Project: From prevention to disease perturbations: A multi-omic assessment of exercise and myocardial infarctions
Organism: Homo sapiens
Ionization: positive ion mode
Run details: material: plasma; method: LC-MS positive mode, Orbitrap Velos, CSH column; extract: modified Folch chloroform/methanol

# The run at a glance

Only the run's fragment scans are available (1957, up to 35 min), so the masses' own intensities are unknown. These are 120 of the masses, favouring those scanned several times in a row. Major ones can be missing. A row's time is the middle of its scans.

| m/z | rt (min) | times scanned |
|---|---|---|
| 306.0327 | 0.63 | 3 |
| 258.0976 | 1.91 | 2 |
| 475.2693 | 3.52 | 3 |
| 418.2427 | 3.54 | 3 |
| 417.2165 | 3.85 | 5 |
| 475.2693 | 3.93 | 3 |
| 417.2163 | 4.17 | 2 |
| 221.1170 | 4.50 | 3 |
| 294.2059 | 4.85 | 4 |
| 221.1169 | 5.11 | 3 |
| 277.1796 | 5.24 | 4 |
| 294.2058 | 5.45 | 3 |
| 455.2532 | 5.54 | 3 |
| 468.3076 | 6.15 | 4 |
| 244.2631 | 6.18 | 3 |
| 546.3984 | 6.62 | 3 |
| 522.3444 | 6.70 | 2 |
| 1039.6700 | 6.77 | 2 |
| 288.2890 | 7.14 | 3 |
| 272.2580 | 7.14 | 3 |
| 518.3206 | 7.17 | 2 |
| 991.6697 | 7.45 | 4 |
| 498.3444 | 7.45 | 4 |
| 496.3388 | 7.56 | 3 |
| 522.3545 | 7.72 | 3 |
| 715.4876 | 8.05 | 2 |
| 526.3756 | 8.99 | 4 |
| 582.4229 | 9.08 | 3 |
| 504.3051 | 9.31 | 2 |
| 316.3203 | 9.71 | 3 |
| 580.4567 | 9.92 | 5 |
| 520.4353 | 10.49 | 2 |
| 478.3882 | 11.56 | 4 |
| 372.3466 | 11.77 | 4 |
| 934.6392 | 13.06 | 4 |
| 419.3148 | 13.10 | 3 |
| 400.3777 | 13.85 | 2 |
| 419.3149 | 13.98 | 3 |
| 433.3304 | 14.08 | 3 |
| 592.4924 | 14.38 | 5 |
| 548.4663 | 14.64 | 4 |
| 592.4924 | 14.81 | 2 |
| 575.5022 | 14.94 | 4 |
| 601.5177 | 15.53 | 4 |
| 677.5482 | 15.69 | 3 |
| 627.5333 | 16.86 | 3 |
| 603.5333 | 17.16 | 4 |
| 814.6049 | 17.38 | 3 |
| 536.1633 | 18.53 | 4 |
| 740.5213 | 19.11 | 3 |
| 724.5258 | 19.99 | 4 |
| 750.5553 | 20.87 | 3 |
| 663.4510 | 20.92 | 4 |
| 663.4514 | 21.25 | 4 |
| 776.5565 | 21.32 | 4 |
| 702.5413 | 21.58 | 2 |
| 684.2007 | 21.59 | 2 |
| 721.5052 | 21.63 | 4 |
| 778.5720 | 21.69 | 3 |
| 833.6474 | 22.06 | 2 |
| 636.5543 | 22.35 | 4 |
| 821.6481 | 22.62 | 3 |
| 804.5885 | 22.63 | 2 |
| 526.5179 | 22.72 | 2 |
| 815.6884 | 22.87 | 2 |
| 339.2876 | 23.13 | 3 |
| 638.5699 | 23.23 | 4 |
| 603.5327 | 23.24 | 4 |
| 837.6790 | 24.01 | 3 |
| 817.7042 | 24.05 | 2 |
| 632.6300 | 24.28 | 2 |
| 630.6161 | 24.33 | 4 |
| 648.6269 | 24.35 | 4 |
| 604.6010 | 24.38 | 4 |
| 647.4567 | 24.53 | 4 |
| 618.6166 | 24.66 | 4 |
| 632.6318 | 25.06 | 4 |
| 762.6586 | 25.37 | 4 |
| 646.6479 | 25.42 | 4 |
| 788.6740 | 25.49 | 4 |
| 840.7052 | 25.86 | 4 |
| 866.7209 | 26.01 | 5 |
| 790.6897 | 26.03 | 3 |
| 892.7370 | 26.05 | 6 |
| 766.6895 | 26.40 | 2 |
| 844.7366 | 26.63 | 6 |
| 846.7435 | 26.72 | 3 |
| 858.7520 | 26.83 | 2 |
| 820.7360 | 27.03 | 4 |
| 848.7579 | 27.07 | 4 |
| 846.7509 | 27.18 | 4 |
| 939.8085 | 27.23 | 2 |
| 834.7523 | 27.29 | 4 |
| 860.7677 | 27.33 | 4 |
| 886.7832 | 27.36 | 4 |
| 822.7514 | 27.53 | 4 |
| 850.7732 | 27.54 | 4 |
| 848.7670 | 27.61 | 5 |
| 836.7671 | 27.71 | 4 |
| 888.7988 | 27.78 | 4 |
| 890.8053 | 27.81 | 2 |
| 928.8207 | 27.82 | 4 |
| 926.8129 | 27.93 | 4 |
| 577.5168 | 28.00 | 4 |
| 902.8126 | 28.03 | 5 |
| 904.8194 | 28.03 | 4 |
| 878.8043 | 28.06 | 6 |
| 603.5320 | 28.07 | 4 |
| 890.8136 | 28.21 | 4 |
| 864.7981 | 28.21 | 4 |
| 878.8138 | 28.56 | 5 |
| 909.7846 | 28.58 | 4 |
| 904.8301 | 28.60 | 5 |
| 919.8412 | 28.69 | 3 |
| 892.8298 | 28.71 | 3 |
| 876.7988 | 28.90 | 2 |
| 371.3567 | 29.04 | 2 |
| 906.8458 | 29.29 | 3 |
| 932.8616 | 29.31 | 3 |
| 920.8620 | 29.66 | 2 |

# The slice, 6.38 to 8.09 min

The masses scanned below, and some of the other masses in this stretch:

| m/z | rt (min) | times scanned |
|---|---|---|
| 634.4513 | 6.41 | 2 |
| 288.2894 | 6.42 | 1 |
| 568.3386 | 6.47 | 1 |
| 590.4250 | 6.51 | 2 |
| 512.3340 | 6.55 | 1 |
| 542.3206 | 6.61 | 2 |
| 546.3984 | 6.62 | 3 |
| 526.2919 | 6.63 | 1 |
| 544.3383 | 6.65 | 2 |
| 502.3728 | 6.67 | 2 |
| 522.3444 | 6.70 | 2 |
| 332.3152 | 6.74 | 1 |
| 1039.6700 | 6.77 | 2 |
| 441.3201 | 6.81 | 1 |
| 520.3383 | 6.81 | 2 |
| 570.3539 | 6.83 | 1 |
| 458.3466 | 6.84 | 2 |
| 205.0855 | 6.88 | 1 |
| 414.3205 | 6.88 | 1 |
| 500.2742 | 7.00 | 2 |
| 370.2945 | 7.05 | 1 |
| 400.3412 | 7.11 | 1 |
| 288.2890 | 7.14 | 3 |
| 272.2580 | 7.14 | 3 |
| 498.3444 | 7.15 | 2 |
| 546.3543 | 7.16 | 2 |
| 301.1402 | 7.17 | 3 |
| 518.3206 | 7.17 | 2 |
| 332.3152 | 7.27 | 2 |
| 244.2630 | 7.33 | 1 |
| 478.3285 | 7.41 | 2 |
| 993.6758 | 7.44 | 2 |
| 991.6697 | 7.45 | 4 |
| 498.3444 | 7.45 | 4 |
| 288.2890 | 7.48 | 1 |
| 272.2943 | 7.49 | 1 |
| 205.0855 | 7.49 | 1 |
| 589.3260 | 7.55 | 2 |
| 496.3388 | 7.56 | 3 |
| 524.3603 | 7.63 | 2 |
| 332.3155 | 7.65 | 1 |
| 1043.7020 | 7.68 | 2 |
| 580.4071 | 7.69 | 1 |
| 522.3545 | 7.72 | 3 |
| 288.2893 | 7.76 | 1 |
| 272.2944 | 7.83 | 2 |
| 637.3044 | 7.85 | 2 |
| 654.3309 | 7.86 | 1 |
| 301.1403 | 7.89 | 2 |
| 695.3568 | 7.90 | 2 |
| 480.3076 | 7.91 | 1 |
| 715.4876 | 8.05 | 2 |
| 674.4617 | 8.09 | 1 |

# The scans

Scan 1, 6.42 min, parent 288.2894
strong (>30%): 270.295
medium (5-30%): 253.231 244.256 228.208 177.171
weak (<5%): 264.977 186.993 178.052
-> Best ion formula, uncertain: C17H38NO2+.

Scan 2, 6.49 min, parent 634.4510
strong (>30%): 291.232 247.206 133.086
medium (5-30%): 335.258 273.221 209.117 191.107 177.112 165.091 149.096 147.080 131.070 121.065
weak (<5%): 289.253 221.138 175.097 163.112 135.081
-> [M+NH4]+ of C33H60O10; best candidate, uncertain: Nonoxynol-9, CCCCCCCCCc1ccc(OCCOCCOCCOCCOCCOCCOCCOCCOCCO)cc1. Confidence 0.52. Likely class: Phenol ethers.
Structure candidates for C33H60O10 [M+NH4]+, most likely first:
Nonoxynol-9, CCCCCCCCCc1ccc(OCCOCCOCCOCCOCCOCCOCCOCCOCCO)cc1 0.52
CCC(C)CCC(CC)c1ccc(OCCOCCOCCOCCOCCOCCOCCOCCOCCO)cc1 0.07
CCC(C)CC(C)(CC)c1ccc(OCCOCCOCCOCCOCCOCCOCCOCCOCCO)cc1 0.06
CCCCCCC(C)(C)c1ccc(OCCOCCOCCOCCOCCOCCOCCOCCOCCO)cc1 0.05
something else 0.30
Assigned peaks:
335.258 C21H35O3+
291.232 C19H31O2+
289.253 C20H33O+
273.221 C19H29O+
247.206 C17H27O+
209.117 C12H17O3+
191.107 C12H15O2+
177.112 C8H17O4+
165.091 C10H13O2+
163.112 C11H15O+
149.096 C10H13O+
147.080 C10H11O+
133.086 C6H13O3+
131.070 C6H11O3+
121.065 C8H9O+

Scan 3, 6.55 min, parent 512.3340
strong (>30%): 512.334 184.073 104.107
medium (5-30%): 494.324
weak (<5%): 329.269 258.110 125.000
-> Tentatively the lipid LPC 16:0;O (C24H50NO8P, [M+H]+). Confidence 0.97.
Assigned peaks:
512.334 C24H51NO8P+ precursor
494.324 C24H49NO7P+
258.110 C8H21NO6P+
184.073 C5H15NO4P+
104.107 C5H14NO+

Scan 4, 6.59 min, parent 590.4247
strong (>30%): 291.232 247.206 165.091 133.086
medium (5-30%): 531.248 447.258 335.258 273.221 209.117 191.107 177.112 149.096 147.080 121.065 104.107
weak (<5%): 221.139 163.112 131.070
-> Tentatively CCCCCCCCCc1ccc(OCCOCCOCCOCCOCCOCCOCCOCCO)cc1 or a related isomer (C31H56O9, [M+NH4]+). Confidence 0.52. Likely class: Phenol ethers.
Structure candidates for C31H56O9 [M+NH4]+, most likely first:
CCCCCCCCCc1ccc(OCCOCCOCCOCCOCCOCCOCCOCCO)cc1 0.40
CCCCCCC(C)(C)c1ccc(OCCOCCOCCOCCOCCOCCOCCOCCO)cc1 0.08
CCCCC(CCCC)c1ccc(OCCOCCOCCOCCOCCOCCOCCOCCO)cc1 0.04
CCC(C)CCC(CC)c1ccc(OCCOCCOCCOCCOCCOCCOCCOCCO)cc1 0.04
something else 0.44
Assigned peaks:
447.258 C22H39O9+
291.232 C19H31O2+
273.221 C19H29O+
247.206 C17H27O+
209.117 C12H17O3+
191.107 C12H15O2+
165.091 C10H13O2+
163.112 C11H15O+
149.096 C10H13O+
147.080 C10H11O+
131.070 C6H11O3+
121.065 C8H9O+

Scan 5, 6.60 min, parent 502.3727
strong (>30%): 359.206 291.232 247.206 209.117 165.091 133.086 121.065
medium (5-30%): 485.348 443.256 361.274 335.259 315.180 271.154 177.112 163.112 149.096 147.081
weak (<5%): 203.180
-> Tentatively CCCCCCCCCc1ccc(OCCOCCOCCOCCOCCOCCO)cc1 or a related isomer (C27H48O7, [M+NH4]+). Confidence 0.51.
Structure candidates for C27H48O7 [M+NH4]+, most likely first:
CCCCCCCCCc1ccc(OCCOCCOCCOCCOCCOCCO)cc1 0.37
CCCCCCC(C)(C)c1ccc(OCCOCCOCCOCCOCCOCCO)cc1 0.29
CCC(C)CCC(CC)c1ccc(OCCOCCOCCOCCOCCOCCO)cc1 0.04
something else 0.30
Assigned peaks:
485.348 C27H49O7+
359.206 C18H31O7+
315.180 C16H27O6+
271.154 C14H23O5+
247.206 C17H27O+
209.117 C12H17O3+
203.180 C15H23+
165.091 C10H13O2+
163.112 C11H15O+
149.096 C10H13O+
147.081 C10H11O+
121.065 C8H9O+

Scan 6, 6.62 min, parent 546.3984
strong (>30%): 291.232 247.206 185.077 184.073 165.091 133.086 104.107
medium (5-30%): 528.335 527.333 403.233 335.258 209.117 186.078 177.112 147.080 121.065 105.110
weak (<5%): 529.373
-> Small ions: 133.086 C6H13O3+, 121.065 C8H9O+, 104.107 C5H14NO+. Commonly read as 133.086 (polyethylene glycol unit), 104.107 (choline), though other structures fit.

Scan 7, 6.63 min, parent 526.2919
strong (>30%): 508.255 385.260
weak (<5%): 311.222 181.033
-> Composition C27H45NO7P+; not identified further. This scan alone may not settle the call.

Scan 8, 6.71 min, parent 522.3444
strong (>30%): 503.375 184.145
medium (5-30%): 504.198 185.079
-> Composition C26H51NO7P+; not identified further. The selected precursor is its M+2 isotope peak.

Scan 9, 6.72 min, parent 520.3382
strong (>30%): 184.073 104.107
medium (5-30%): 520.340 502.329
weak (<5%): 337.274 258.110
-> [M+H]+ of LPC 18:2, C26H50NO7P (rule-based lipid annotation). The chain is known only by its carbons and double bonds.
Assigned peaks:
520.340 C26H51NO7P+ precursor
502.329 C26H49NO6P+
184.073 C5H15NO4P+
104.107 C5H14NO+

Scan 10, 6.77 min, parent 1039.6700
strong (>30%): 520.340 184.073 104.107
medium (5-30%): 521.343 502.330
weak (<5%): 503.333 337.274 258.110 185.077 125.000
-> Comes out with scan 9, and together they fit one molecule, C26H50NO7P, as [M+H]+ there and [2M+H]+ here. That would make the ion C52H101N2O14P2+.
Assigned peaks:
184.073 C5H15NO4P+
104.107 C5H14NO+

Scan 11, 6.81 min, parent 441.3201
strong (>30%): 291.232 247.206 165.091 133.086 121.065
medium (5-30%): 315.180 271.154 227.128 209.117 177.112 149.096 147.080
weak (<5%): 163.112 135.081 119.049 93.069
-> Tentatively CCCCCCCCCc1ccc(OCCOCCOCCOCCOCCO)cc1 or a related isomer (C25H44O6, [M+H]+). Confidence 0.52. Likely class: Phenol ethers.
Structure candidates for C25H44O6 [M+H]+, most likely first:
CCCCCCCCCc1ccc(OCCOCCOCCOCCOCCO)cc1 0.21
CCCCCCC(C)(C)c1ccc(OCCOCCOCCOCCOCCO)cc1 0.09
CCC(C)CCC(CC)c1ccc(OCCOCCOCCOCCOCCO)cc1 0.04
something else 0.66
Assigned peaks:
315.180 C16H27O6+
291.232 C19H31O2+
271.154 C14H23O5+
247.206 C17H27O+
227.128 C12H19O4+
209.117 C12H17O3+
165.091 C10H13O2+
149.096 C10H13O+
147.080 C10H11O+
121.065 C8H9O+

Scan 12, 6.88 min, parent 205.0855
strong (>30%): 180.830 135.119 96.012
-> Best ion formula, uncertain: C12H13O3+. This scan alone may not settle the call.

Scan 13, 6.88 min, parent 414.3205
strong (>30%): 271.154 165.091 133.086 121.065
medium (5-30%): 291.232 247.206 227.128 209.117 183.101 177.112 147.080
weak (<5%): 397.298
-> Likely formula C23H40O5 ([M+NH4]+, ion C23H44NO5+). Confidence 0.97.
Assigned peaks:
271.154 C14H23O5+
227.128 C12H19O4+
209.117 C12H17O3+
183.101 C10H15O3+
165.091 C10H13O2+
147.080 C10H11O+
121.065 C8H9O+

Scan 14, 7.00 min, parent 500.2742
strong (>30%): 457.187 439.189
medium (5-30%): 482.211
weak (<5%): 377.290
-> Composition C23H44NNaO7P+; not identified further. This scan alone may not settle the call. Much of the strong signal is not assigned to this ion.

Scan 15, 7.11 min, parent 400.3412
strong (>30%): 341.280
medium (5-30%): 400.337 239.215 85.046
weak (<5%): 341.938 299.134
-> Best ion formula, uncertain: C23H46NO4+. This scan alone may not settle the call. Much of the strong signal is not assigned to this ion.

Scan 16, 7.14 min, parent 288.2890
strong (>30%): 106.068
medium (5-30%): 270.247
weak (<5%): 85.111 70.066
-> Best ion formula, uncertain: C17H38NO2+. Much of the strong signal is not assigned to this ion.

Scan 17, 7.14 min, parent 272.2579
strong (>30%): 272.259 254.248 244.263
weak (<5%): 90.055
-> Likely formula C16H33NO2 ([M+H]+, ion C16H34NO2+). Confidence 0.84.
Assigned peaks:
272.259 C16H34NO2+ precursor
254.248 C16H32NO+
244.263 C15H34NO+

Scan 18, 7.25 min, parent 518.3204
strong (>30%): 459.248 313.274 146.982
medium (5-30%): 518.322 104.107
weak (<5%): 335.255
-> Tentatively the lipid LPC 16:0 (C24H50NO7P, [M+Na]+). Confidence 0.64.
Assigned peaks:
518.322 C24H50NNaO7P+ precursor
459.248 C21H41NaO7P+
313.274 C19H37O3+
146.982 C2H5NaO4P+
104.107 C5H14NO+

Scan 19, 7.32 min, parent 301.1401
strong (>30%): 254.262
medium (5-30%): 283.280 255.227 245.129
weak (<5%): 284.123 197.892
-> Composition C16H22NaO4+; not identified further. This scan alone may not settle the call. Much of the strong signal is not assigned to this ion.

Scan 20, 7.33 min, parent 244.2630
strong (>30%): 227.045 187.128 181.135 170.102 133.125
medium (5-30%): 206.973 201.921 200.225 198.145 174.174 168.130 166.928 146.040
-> Best ion formula, uncertain: C15H34NO+. Much of the strong signal is not assigned to this ion.

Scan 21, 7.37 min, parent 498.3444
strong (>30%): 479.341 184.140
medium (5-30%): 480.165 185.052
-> Composition C24H51NO7P+; not identified further. The selected precursor is its M+2 isotope peak.

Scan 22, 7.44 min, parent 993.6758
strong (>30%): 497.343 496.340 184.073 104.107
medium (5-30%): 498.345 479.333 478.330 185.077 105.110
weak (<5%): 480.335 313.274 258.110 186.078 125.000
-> Best ion formula, uncertain: C48H101N2O14P2+. The selected precursor is its M+2 isotope peak. Confidence 0.61.

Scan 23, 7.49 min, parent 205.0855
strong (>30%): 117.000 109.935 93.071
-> Best ion formula, uncertain: C12H13O3+. This scan alone may not settle the call.

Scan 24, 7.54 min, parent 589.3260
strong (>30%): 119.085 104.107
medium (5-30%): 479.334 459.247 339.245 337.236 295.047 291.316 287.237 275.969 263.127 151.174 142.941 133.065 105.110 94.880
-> Small ions: 119.085 C9H11+, 104.107 C5H14NO+. Commonly read as 104.107 (choline), though other structures fit.

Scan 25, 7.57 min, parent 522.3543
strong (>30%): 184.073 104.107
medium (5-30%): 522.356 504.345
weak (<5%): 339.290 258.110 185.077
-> [M+H]+ of LPC 18:1, C26H52NO7P (rule-based lipid annotation). Double-bond position and branching are not determined.
Assigned peaks:
522.356 C26H53NO7P+ precursor
504.345 C26H51NO6P+
184.073 C5H15NO4P+
104.107 C5H14NO+

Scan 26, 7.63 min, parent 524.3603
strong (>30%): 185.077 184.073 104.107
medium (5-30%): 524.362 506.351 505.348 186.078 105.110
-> Composition C26H53NO7P+; not identified further. The selected precursor is its M+2 isotope peak. Confidence 0.95.

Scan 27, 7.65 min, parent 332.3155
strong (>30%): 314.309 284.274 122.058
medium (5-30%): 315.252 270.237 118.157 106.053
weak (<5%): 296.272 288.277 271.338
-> Best ion formula, uncertain: C19H42NO3+. This scan alone may not settle the call.

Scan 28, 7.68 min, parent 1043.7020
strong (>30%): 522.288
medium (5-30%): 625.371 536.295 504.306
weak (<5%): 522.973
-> Elutes with scan 25, and the two masses fit one molecule, C26H52NO7P, as [M+H]+ there and [2M+H]+ here. That would make the ion C52H105N2O14P2+.

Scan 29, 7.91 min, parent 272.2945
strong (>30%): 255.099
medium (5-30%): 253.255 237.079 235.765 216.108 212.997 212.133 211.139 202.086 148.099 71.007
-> Best ion formula, uncertain: C17H38NO+. This scan alone may not settle the call.

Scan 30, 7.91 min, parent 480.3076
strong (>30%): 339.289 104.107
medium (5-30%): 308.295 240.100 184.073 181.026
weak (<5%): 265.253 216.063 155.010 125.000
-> Composition C23H47NO7P+; not identified further. Confidence 1.00. Likely class: Glycerophospholipids.
Assigned peaks:
339.289 C21H39O3+
308.295 C20H38NO+
240.100 C8H19NO5P+
184.073 C5H15NO4P+
181.026 C5H10O5P+
155.010 C3H8O5P+
104.107 C5H14NO+

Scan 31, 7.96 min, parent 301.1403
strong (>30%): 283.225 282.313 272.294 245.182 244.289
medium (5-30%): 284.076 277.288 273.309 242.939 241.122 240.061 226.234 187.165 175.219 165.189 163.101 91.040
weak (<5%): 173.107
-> Composition C16H22NaO4+; not identified further. This ion alone may not settle the call.

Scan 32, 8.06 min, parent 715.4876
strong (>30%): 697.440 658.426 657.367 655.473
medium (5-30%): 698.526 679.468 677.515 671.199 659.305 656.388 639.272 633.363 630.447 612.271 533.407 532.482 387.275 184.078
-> Best ion formula, uncertain: C44H68NaO6+.

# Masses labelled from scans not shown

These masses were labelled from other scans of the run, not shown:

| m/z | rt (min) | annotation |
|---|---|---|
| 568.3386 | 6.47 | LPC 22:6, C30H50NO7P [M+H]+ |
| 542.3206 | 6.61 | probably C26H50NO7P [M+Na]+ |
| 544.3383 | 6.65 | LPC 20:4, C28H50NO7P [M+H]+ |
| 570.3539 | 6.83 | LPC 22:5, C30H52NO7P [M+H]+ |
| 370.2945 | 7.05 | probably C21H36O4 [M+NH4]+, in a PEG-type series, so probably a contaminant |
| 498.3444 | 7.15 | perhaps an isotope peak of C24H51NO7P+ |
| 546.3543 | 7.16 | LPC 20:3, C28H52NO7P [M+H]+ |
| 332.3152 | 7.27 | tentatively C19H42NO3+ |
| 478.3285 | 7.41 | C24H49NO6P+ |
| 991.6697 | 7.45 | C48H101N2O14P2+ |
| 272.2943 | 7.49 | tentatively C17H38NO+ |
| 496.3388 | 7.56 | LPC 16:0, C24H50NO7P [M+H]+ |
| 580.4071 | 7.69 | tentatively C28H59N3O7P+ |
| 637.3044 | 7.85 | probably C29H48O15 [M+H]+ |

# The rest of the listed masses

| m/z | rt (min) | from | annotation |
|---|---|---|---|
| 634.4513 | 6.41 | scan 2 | tentatively Nonoxynol-9, C33H60O10 [M+NH4]+, usually a lab contaminant |
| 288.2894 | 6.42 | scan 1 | tentatively C17H38NO2+ |
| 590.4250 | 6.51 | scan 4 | tentatively CCCCCCCCCc1ccc(OCCOCCOCCOCCOCCOCCOCCOCCO)cc1 or an isomer, C31H56O9 [M+NH4]+, usually a lab contaminant |
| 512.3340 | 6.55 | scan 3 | tentatively LPC 16:0;O, C24H50NO8P [M+H]+ |
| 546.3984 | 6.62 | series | likely an ethoxylated polymer, in a series with steps of C2H4O |
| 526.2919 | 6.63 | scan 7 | probably C27H45NO7P+ |
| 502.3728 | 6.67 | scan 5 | tentatively CCCCCCCCCc1ccc(OCCOCCOCCOCCOCCOCCO)cc1 or an isomer, C27H48O7 [M+NH4]+, usually a lab contaminant |
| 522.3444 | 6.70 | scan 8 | perhaps an isotope peak of C26H51NO7P+ |
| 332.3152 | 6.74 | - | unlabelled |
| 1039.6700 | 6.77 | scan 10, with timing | probably [2M+H]+ of the molecule that gives 520.3383 (LPC 18:2) |
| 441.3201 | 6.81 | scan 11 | tentatively CCCCCCCCCc1ccc(OCCOCCOCCOCCOCCO)cc1 or an isomer, C25H44O6 [M+H]+, usually a lab contaminant |
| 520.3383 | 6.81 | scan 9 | LPC 18:2, C26H50NO7P [M+H]+ |
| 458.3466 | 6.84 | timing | probably [M+NH4]+ of the molecule that gives 441.3201 (tentatively CCCCCCCCCc1ccc(OCCOCCOCCOCCOCCO)cc1 or an isomer), usually a lab contaminant |
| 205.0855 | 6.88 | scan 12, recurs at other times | tentatively C12H13O3+ (perhaps background, or a peak's tail) |
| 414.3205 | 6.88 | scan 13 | probably C23H40O5 [M+NH4]+, in a PEG-type series, so probably a contaminant |
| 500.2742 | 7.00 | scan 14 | probably C23H44NNaO7P+ (the spectrum may be mixed) |
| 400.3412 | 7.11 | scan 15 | tentatively C23H46NO4+ (the spectrum may be mixed) |
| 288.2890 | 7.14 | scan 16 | tentatively C17H38NO2+ (the spectrum may be mixed) |
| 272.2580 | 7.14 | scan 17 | probably C16H33NO2 [M+H]+ |
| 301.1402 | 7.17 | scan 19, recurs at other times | probably C16H22NaO4+ (the spectrum may be mixed) (perhaps background, or a peak's tail) |
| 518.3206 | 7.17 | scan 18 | tentatively LPC 16:0, C24H50NO7P [M+Na]+ |
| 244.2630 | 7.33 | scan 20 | tentatively C15H34NO+ (the spectrum may be mixed) |
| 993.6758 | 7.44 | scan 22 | perhaps an isotope peak of C48H101N2O14P2+ |
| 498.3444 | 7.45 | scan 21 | perhaps an isotope peak of C24H51NO7P+ |
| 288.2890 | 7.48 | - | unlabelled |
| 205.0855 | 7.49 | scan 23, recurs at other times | tentatively C12H13O3+ (perhaps background, or a peak's tail) |
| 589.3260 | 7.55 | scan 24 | unlabelled |
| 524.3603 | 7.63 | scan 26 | perhaps an isotope peak of C26H53NO7P+ |
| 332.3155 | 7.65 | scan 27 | tentatively C19H42NO3+ |
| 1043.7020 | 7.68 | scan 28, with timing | probably [2M+H]+ of the molecule that gives 522.3545 (LPC 18:1) |
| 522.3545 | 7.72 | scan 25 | LPC 18:1, C26H52NO7P [M+H]+ |
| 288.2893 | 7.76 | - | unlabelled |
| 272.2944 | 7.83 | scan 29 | tentatively C17H38NO+ |
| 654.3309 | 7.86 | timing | probably [M+NH4]+ of the molecule that gives 637.3044 (C29H48O15) |
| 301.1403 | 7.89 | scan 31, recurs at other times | probably C16H22NaO4+ (perhaps background, or a peak's tail) |
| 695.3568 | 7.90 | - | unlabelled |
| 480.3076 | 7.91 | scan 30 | C23H47NO7P+ |
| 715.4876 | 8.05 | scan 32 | tentatively C44H68NaO6+ |
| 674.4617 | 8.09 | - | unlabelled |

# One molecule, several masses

- At 6.81 min, 2 masses probably come from one molecule, tentatively CCCCCCCCCc1ccc(OCCOCCOCCOCCOCCO)cc1 or an isomer (C25H44O6), usually a lab contaminant: 441.3201 [M+H]+ and 458.3466 [M+NH4]+.
- At 6.81 min, 2 masses probably come from one molecule, LPC 18:2 (C26H50NO7P): 520.3383 [M+H]+ and 1039.6700 [2M+H]+.
- At 7.72 min, 2 masses probably come from one molecule, LPC 18:1 (C26H52NO7P): 522.3545 [M+H]+ and 1043.7020 [2M+H]+.
- At 7.85 min, 2 masses probably come from one molecule, C29H48O15: 637.3044 [M+H]+ and 654.3309 [M+NH4]+.